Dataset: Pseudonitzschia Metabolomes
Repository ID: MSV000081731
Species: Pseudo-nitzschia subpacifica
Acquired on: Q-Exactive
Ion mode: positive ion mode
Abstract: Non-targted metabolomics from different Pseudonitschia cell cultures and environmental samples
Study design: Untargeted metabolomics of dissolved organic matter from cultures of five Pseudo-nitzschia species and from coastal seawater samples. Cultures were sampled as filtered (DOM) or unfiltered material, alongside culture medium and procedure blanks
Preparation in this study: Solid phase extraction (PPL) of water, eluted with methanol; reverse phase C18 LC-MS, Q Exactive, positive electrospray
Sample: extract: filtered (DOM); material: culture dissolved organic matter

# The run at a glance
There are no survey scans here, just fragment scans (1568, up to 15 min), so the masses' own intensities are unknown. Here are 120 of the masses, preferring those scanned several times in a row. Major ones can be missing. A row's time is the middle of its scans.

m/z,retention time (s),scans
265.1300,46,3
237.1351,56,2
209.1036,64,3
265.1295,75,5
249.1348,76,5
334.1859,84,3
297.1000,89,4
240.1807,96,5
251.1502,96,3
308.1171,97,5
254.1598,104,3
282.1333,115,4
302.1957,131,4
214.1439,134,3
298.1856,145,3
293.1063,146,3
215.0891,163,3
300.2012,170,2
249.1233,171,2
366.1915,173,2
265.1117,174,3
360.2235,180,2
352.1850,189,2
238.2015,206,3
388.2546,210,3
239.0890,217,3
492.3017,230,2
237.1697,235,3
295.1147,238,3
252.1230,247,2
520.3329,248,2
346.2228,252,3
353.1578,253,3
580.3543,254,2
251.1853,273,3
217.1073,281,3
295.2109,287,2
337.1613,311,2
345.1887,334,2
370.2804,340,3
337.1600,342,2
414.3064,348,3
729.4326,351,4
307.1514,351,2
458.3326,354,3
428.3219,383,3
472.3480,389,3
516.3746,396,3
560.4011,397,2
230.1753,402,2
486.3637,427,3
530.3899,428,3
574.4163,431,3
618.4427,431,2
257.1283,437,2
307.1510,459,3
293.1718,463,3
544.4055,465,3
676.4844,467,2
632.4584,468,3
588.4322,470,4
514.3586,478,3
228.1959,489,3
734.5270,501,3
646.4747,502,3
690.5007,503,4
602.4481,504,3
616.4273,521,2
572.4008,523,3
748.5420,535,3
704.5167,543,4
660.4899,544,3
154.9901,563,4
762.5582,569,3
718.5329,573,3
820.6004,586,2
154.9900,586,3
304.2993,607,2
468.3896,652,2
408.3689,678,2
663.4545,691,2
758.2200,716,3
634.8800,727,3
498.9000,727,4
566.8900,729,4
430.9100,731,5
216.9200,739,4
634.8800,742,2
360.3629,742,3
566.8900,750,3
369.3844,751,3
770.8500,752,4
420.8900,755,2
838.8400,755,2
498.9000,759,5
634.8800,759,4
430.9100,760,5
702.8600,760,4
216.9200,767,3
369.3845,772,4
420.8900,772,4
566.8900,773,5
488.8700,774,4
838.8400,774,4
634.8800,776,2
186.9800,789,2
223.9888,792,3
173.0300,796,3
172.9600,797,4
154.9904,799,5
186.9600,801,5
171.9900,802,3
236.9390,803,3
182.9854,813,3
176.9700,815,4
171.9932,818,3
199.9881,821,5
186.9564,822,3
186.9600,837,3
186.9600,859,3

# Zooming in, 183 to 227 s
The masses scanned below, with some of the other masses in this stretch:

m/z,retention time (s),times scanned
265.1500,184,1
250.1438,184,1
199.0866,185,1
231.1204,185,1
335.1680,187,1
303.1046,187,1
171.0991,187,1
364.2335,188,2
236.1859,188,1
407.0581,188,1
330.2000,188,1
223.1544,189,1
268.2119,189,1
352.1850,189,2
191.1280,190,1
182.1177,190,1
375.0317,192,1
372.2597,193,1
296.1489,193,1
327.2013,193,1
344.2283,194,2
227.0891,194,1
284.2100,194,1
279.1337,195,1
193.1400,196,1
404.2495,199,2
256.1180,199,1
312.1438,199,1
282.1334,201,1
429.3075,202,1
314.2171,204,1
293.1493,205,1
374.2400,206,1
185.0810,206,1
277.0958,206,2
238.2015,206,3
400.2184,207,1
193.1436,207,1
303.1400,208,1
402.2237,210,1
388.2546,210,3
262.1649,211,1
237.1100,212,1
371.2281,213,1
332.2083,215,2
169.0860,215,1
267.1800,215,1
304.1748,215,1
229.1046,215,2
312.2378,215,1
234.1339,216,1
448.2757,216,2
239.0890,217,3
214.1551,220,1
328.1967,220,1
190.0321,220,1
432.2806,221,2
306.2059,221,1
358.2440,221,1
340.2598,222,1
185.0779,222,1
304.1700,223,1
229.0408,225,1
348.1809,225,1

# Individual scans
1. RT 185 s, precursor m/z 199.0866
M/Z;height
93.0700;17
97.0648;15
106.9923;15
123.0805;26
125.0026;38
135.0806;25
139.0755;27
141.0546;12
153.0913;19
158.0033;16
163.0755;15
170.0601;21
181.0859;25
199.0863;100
Ion formula probably C12H11N2O+. This scan alone may not settle the call.

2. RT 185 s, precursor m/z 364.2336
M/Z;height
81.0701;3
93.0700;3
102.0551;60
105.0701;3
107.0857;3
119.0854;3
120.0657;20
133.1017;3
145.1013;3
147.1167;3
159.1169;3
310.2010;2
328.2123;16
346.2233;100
Ion formula probably C17H34NO7+. Confidence 0.76.
Peak assignments:
  102.0551 C4H8NO2+
  120.0657 C4H10NO3+
  328.2123 C17H30NO5+ (loss of 2 H2O)
  346.2233 C17H32NO6+ (loss of H2O)

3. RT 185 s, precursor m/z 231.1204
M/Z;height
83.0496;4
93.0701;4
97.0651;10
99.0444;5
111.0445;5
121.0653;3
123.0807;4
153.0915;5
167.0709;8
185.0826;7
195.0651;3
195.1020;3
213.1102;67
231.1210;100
Ion formula probably C9H20NaO5+. Confidence 0.64.
Peak assignments:
  83.0496 C5H7O+
  93.0701 C7H9+
  97.0651 C6H9O+
  99.0444 C5H7O2+
  111.0445 C6H7O2+
  121.0653 C8H9O+
  123.0807 C8H11O+
  153.0915 C9H13O2+
  213.1102 C9H18NaO4+ (loss of H2O)
  231.1210 C9H20NaO5+ precursor

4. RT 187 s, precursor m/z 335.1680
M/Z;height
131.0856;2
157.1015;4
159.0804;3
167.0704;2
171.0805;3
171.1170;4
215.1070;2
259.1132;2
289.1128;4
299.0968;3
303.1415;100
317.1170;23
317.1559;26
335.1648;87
Candidate ion formulas, none certain: C19H27O3S+ 0.17. Neutral losses: CH4O to 303.1415.

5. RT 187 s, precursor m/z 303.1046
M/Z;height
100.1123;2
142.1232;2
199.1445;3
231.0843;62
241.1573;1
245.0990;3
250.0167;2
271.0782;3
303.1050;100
Candidate ion formulas, none certain: C11H20NaO8+ 0.18.

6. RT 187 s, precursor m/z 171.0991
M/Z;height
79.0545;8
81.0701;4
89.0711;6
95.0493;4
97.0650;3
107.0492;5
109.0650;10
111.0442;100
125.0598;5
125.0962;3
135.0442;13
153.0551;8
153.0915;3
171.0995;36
Low-mass fragments fit 111.0442 C6H7O2+.

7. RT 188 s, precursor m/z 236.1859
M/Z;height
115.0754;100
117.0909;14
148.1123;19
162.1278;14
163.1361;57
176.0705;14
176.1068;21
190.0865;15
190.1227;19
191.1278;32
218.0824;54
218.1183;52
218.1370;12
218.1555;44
Ion formula probably C11H26NO4+. This scan alone may not settle the call.

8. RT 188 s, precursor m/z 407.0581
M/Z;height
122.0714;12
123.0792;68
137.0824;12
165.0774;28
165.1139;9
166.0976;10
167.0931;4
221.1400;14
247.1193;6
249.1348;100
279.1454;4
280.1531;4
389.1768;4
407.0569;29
Low-mass fragments fit 166.0976 C8H12N3O+, 165.1139 C8H13N4+, 137.0824 C6H9N4+, 122.0714 C6H8N3+.

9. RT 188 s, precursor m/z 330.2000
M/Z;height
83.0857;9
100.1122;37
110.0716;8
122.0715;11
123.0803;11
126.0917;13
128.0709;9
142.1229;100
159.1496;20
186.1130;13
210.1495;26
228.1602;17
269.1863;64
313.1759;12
Low-mass fragments fit 159.1496 C8H19N2O+, 142.1229 C8H16NO+, 128.0709 C6H10NO2+, 126.0917 C7H12NO+, 123.0803 C8H11O+, 122.0715 C6H8N3+, 110.0716 C5H8N3+, 100.1122 C6H14N+, 83.0857 C6H11+.

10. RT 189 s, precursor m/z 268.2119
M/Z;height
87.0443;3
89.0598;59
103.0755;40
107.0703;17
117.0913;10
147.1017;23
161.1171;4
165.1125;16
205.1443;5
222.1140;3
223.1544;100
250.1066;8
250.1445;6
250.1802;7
Ion C12H30NO5+, likely [M+NH4]+ of C12H26O5; structure open. Confidence 0.88. Likely class: Organooxygen compounds.
Peak assignments:
  89.0598 C4H9O2+
  103.0755 C5H11O2+
  107.0703 C4H11O3+ (loss of C8H19NO2)
  117.0913 C6H13O2+
  147.1017 C7H15O3+
  165.1125 C7H17O4+ (loss of C5H13NO)
  205.1443 C10H21O4+
  223.1544 C10H23O5+ (loss of C2H7N)

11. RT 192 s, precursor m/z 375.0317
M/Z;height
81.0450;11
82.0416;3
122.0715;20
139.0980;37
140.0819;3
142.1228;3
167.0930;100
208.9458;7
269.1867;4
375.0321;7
Candidate ion formulas, none certain: C16H12ClN4O3S+ 0.12. Low-mass fragments fit 167.0930 C7H11N4O+, 139.0980 C6H11N4+, 122.0715 C6H8N3+, 81.0450 C4H5N2+.

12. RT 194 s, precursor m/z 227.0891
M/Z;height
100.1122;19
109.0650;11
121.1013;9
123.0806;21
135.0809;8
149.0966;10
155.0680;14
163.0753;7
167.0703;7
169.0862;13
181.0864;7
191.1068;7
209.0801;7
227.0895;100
No annotation.

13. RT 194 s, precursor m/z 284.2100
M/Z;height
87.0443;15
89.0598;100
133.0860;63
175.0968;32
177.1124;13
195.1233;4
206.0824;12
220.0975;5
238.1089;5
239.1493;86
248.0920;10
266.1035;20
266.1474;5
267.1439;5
Unassigned.

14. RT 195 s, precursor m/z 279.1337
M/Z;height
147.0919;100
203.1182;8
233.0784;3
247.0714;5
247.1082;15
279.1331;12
[M+H]+ of C14H18N2O4; best candidate, uncertain: alpha-ribazole, Cc1cc2ncn(C3OC(CO)C(O)C3O)c2cc1C. Confidence 0.69. Likely class: Nucleoside and nucleotide analogues.
Structure candidates for C14H18N2O4 [M+H]+, most likely first:
  alpha-ribazole, Cc1cc2ncn(C3OC(CO)C(O)C3O)c2cc1C 69%
  other 31%
Peak assignments:
  147.0919 C9H11N2+ (loss of C5H8O4)
  203.1182 C12H15N2O+ (loss of C2H4O3)
  247.1082 C13H15N2O3+ (loss of CH4O)
  279.1331 C14H19N2O4+ precursor

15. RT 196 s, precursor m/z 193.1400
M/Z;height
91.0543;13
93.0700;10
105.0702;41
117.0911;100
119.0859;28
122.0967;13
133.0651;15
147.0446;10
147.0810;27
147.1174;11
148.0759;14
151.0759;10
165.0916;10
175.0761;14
Unassigned.

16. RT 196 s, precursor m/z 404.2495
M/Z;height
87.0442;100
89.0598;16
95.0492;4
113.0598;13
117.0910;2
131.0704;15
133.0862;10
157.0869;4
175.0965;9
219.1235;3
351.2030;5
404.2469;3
Ion formula probably C16H38NO10+. Another ion of the same compound would help confirm this. Confidence 0.63.
Peak assignments:
  87.0442 C4H7O2+
  89.0598 C4H9O2+
  113.0598 C6H9O2+
  131.0704 C6H11O3+
  133.0862 C6H13O3+
  175.0965 C8H15O4+
  351.2030 C16H31O8+ (loss of 2 H2O + NH3)
  404.2469 C16H38NO10+ precursor

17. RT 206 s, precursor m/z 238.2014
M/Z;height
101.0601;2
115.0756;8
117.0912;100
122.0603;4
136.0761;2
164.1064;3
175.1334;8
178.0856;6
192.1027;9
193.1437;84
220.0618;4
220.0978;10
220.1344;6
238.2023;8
Ion formula probably C11H28NO4+. Confidence 0.67. Likely class: Organooxygen compounds.
Structure candidates for C11H24O4 [M+NH4]+, most likely first:
  1-[1-(1-ethoxypropan-2-yloxy)propan-2-yloxy]propan-2-ol, CCOCC(C)OCC(C)OCC(C)O 13%
  3-[3-(3-ethoxypropoxy)propoxy]propan-1-ol, CCOCCCOCCCOCCCO 5%
  other 82%
Peak assignments:
  115.0756 C6H11O2+
  117.0912 C6H13O2+
  175.1334 C9H19O3+
  193.1437 C9H21O4+ (loss of C2H7N)
  238.2023 C11H28NO4+ precursor

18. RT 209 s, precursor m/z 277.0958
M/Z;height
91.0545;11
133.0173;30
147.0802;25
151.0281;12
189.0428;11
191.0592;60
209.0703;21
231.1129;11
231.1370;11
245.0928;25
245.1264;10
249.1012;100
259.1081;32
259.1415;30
Reads as calcium adduct ion (CaC10H21O6+). This scan alone may not settle the call. Confidence 0.92.

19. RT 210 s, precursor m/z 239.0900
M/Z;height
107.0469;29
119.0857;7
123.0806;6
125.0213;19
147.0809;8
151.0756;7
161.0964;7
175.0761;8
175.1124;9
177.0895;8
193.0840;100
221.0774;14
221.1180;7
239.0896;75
Ion C10H16NaO5+, likely [M+Na]+ of C10H16O5; structure open. This scan alone may not settle the call. Confidence 0.79.
Peak assignments:
  107.0469 C5H8NaO+ (loss of C5H8O4)
  119.0857 C9H11+
  123.0806 C8H11O+ (loss of C2H5NaO4)
  125.0213 C4H6NaO3+ (loss of C6H10O2)
  147.0809 C10H11O+
  151.0756 C9H11O2+
  177.0895 C9H14NaO2+ (loss of CH2O3)
  193.0840 C9H14NaO3+ (loss of CH2O2)
  239.0896 C10H16NaO5+ precursor

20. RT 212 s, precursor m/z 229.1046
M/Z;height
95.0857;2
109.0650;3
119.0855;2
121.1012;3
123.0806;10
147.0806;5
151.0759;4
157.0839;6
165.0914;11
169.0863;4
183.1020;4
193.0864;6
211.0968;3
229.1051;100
Ion formula probably C9H18NaO5+. Confidence 0.65.
Peak assignments:
  95.0857 C7H11+
  109.0650 C7H9O+
  119.0855 C9H11+
  121.1012 C9H13+
  123.0806 C8H11O+
  151.0759 C9H11O2+
  157.0839 C6H14NaO3+ (loss of C3H4O2)
  169.0863 C9H13O3+
  229.1051 C9H18NaO5+ precursor

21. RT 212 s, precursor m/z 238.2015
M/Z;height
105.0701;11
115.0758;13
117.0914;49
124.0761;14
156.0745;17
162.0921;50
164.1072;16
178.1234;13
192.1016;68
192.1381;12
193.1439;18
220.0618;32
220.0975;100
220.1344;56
Ion formula probably C11H28NO4+. This scan alone may not settle the call.

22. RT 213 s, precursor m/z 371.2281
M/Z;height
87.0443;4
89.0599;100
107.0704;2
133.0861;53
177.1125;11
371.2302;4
Best structure, with high confidence: Octaethylene glycol, OCCOCCOCCOCCOCCOCCOCCOCCO (C16H34O9, [M+H]+). Confidence 0.92. Likely class: Organooxygen compounds.
Structure candidates for C16H34O9 [M+H]+, most likely first:
  Octaethylene glycol, OCCOCCOCCOCCOCCOCCOCCOCCO 92%
  other 8%
Peak assignments:
  87.0443 C4H7O2+
  89.0599 C4H9O2+ (*CCOCCO)
  133.0861 C6H13O3+ (*CCOCCOCCO)
  177.1125 C8H17O4+ (*CCOCCOCCOCCO)
  371.2302 C16H35O9+ precursor

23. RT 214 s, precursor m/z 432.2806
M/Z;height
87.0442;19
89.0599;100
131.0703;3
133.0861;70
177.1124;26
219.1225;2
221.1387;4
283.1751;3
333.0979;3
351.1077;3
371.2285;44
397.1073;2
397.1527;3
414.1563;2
[M+NH4]+ of C18H38O10, probably Nonaethylene glycol, OCCOCCOCCOCCOCCOCCOCCOCCOCCO. Confidence 0.86. Likely class: Organooxygen compounds.
Structure candidates for C18H38O10 [M+NH4]+, most likely first:
  Nonaethylene glycol, OCCOCCOCCOCCOCCOCCOCCOCCOCCO 86%
  other 14%
Peak assignments:
  87.0442 C4H7O2+
  89.0599 C4H9O2+ (*CCOCCO)
  133.0861 C6H13O3+ (*CCOCCOCCO)
  177.1124 C8H17O4+ (*CCOCCOCCOCCO)
  371.2285 C16H35O9+ (*OCCOCCOCCOCCOCCOCCOCCOCCO)

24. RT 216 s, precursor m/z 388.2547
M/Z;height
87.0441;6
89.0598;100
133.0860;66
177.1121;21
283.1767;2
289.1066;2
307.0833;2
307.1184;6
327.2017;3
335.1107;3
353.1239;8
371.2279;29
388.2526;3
Comes out with scan 22, and the two masses fit one molecule, C16H34O9, as [M+H]+ there and [M+NH4]+ here. [M+NH4]+ of C16H34O9; best candidate, uncertain: Octaethylene glycol, OCCOCCOCCOCCOCCOCCOCCOCCO. Confidence 0.60.
Structure candidates for C16H34O9 [M+NH4]+, most likely first:
  Octaethylene glycol, OCCOCCOCCOCCOCCOCCOCCOCCO 60%
  other 40%
Peak assignments:
  87.0441 C4H7O2+
  89.0598 C4H9O2+
  133.0860 C6H13O3+
  177.1121 C8H17O4+
  371.2279 C16H35O9+ (loss of NH3)
  388.2526 C16H38NO9+ precursor

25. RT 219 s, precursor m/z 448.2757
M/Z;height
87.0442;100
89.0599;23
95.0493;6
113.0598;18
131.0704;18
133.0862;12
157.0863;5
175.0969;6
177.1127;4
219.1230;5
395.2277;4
Ion formula probably C18H42NO11+. Confidence 0.66.
Peak assignments:
  87.0442 C4H7O2+
  89.0599 C4H9O2+
  95.0493 C6H7O+
  113.0598 C6H9O2+
  131.0704 C6H11O3+
  133.0862 C6H13O3+
  157.0863 C8H13O3+
  175.0969 C8H15O4+
  177.1127 C8H17O4+
  219.1230 C10H19O5+
  395.2277 C18H35O9+ (loss of 2 H2O + NH3)

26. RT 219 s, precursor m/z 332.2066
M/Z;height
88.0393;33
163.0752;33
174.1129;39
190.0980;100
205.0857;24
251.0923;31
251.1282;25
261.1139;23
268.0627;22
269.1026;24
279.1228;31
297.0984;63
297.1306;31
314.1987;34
Ion formula probably C16H30NO6+. This scan alone may not settle the call.

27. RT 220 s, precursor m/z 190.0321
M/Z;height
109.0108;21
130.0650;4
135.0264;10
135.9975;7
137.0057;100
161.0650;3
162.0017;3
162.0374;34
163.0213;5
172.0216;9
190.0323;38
Ion formula C10H8NOS+; adduct and structure open. Confidence 0.99.
Peak assignments:
  109.0108 C6H5S+ (loss of C4H3NO)
  130.0650 C9H8N+ (loss of COS)
  135.0264 C8H7S+ (loss of C2HNO)
  137.0057 C7H5OS+ (loss of C3H3N)
  162.0374 C9H8NS+ (loss of CO)
  163.0213 C9H7OS+ (loss of HCN)
  172.0216 C10H6NS+ (loss of H2O)
  190.0323 C10H8NOS+ precursor

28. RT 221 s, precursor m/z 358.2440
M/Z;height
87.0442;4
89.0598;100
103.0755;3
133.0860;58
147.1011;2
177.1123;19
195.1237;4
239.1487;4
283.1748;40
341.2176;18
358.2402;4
Ion C15H36NO8+, likely [M+NH4]+ of C15H32O8; structure open. Confidence 0.98.
Peak assignments:
  89.0598 C4H9O2+
  133.0860 C6H13O3+
  177.1123 C8H17O4+
  195.1237 C8H19O5+ (loss of C7H17NO3)
  283.1748 C12H27O7+ (loss of C3H9NO)
  341.2176 C15H33O8+ (loss of NH3)
  358.2402 C15H36NO8+ precursor

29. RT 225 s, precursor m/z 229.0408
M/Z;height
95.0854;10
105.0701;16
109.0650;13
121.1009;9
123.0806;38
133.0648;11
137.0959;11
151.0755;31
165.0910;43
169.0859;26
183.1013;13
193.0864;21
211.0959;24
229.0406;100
No confident match or formula.

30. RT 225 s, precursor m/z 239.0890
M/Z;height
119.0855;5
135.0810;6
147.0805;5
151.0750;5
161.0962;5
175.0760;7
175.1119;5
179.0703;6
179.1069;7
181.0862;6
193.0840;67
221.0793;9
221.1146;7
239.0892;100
Ion C10H16NaO5+, likely [M+Na]+ of C10H16O5; structure open. Confidence 0.91.
Peak assignments:
  119.0855 C9H11+
  135.0810 C9H11O+
  147.0805 C10H11O+
  151.0750 C9H11O2+
  179.0703 C10H11O3+
  181.0862 C10H13O3+
  193.0840 C9H14NaO3+ (loss of CH2O2)
  221.0793 C10H14NaO4+ (loss of H2O)
  239.0892 C10H16NaO5+ precursor

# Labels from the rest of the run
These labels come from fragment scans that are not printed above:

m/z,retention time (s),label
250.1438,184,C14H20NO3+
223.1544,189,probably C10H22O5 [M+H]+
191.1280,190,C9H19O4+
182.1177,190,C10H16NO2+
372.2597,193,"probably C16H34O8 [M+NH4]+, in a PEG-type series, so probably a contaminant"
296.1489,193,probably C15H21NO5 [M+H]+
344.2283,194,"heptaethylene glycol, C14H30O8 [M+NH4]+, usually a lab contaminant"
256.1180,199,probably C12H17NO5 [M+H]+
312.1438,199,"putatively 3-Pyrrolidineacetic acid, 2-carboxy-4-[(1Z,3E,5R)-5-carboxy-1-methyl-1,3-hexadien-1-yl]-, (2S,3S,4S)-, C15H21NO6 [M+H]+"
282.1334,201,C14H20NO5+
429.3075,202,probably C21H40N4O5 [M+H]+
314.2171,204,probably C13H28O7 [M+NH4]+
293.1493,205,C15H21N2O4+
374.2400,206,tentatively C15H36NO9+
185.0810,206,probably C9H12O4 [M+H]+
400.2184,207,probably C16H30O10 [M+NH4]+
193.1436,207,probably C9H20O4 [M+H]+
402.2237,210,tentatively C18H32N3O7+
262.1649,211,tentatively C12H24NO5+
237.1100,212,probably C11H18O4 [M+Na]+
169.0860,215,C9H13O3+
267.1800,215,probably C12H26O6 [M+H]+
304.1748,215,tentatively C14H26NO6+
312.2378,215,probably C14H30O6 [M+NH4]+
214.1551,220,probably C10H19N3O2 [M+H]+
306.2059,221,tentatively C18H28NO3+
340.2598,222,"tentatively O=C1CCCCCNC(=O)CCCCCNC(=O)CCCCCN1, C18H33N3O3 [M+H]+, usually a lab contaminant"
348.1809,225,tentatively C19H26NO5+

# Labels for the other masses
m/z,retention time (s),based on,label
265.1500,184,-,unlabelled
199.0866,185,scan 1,tentatively C12H11N2O+
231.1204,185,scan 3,tentatively C9H20NaO5+
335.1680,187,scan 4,unlabelled
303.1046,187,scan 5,unlabelled
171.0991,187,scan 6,unlabelled
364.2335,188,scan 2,tentatively C17H34NO7+
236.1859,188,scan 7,tentatively C11H26NO4+
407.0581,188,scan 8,unlabelled
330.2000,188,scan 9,unlabelled
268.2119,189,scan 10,probably C12H26O5 [M+NH4]+
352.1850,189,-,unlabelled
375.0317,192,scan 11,unlabelled
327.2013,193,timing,"probably [M+H]+ of the molecule that gives 344.2283 (heptaethylene glycol), usually a lab contaminant"
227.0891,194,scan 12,unlabelled
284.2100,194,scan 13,unlabelled
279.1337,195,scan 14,"tentatively alpha-ribazole, C14H18N2O4 [M+H]+"
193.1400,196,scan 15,unlabelled
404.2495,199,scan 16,"tentatively C16H38NO10+, in a PEG-type series, so probably a contaminant"
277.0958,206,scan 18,probably a calcium adduct ion
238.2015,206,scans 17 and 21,tentatively C11H28NO4+
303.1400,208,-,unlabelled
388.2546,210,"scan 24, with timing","probably [M+NH4]+ of the molecule that gives 371.2281 (Octaethylene glycol), usually a lab contaminant"
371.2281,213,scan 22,"Octaethylene glycol, C16H34O9 [M+H]+, usually a lab contaminant"
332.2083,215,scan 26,tentatively C16H30NO6+
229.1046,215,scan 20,tentatively C9H18NaO5+
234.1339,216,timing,probably [M+NH4]+ of the molecule that gives 239.0890 (C10H16O5)
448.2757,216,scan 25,"tentatively C18H42NO11+, in a PEG-type series, so probably a contaminant"
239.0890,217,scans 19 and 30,probably C10H16O5 [M+Na]+
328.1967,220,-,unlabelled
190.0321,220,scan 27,C10H8NOS+
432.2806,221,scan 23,"likely Nonaethylene glycol, C18H38O10 [M+NH4]+, usually a lab contaminant"
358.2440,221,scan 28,probably C15H32O8 [M+NH4]+
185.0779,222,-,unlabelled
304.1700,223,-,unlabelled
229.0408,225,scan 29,unlabelled

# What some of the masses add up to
- At 194 s, 2 masses probably come from one molecule, heptaethylene glycol (C14H30O8), usually a lab contaminant: 344.2283 [M+NH4]+ and 327.2013 [M+H]+.
- At 213 s, 2 masses probably come from one molecule, Octaethylene glycol (C16H34O9), usually a lab contaminant: 371.2281 [M+H]+ and 388.2546 [M+NH4]+.
- At 217 s, 2 masses probably come from one molecule, C10H16O5: 239.0890 [M+Na]+ and 234.1339 [M+NH4]+.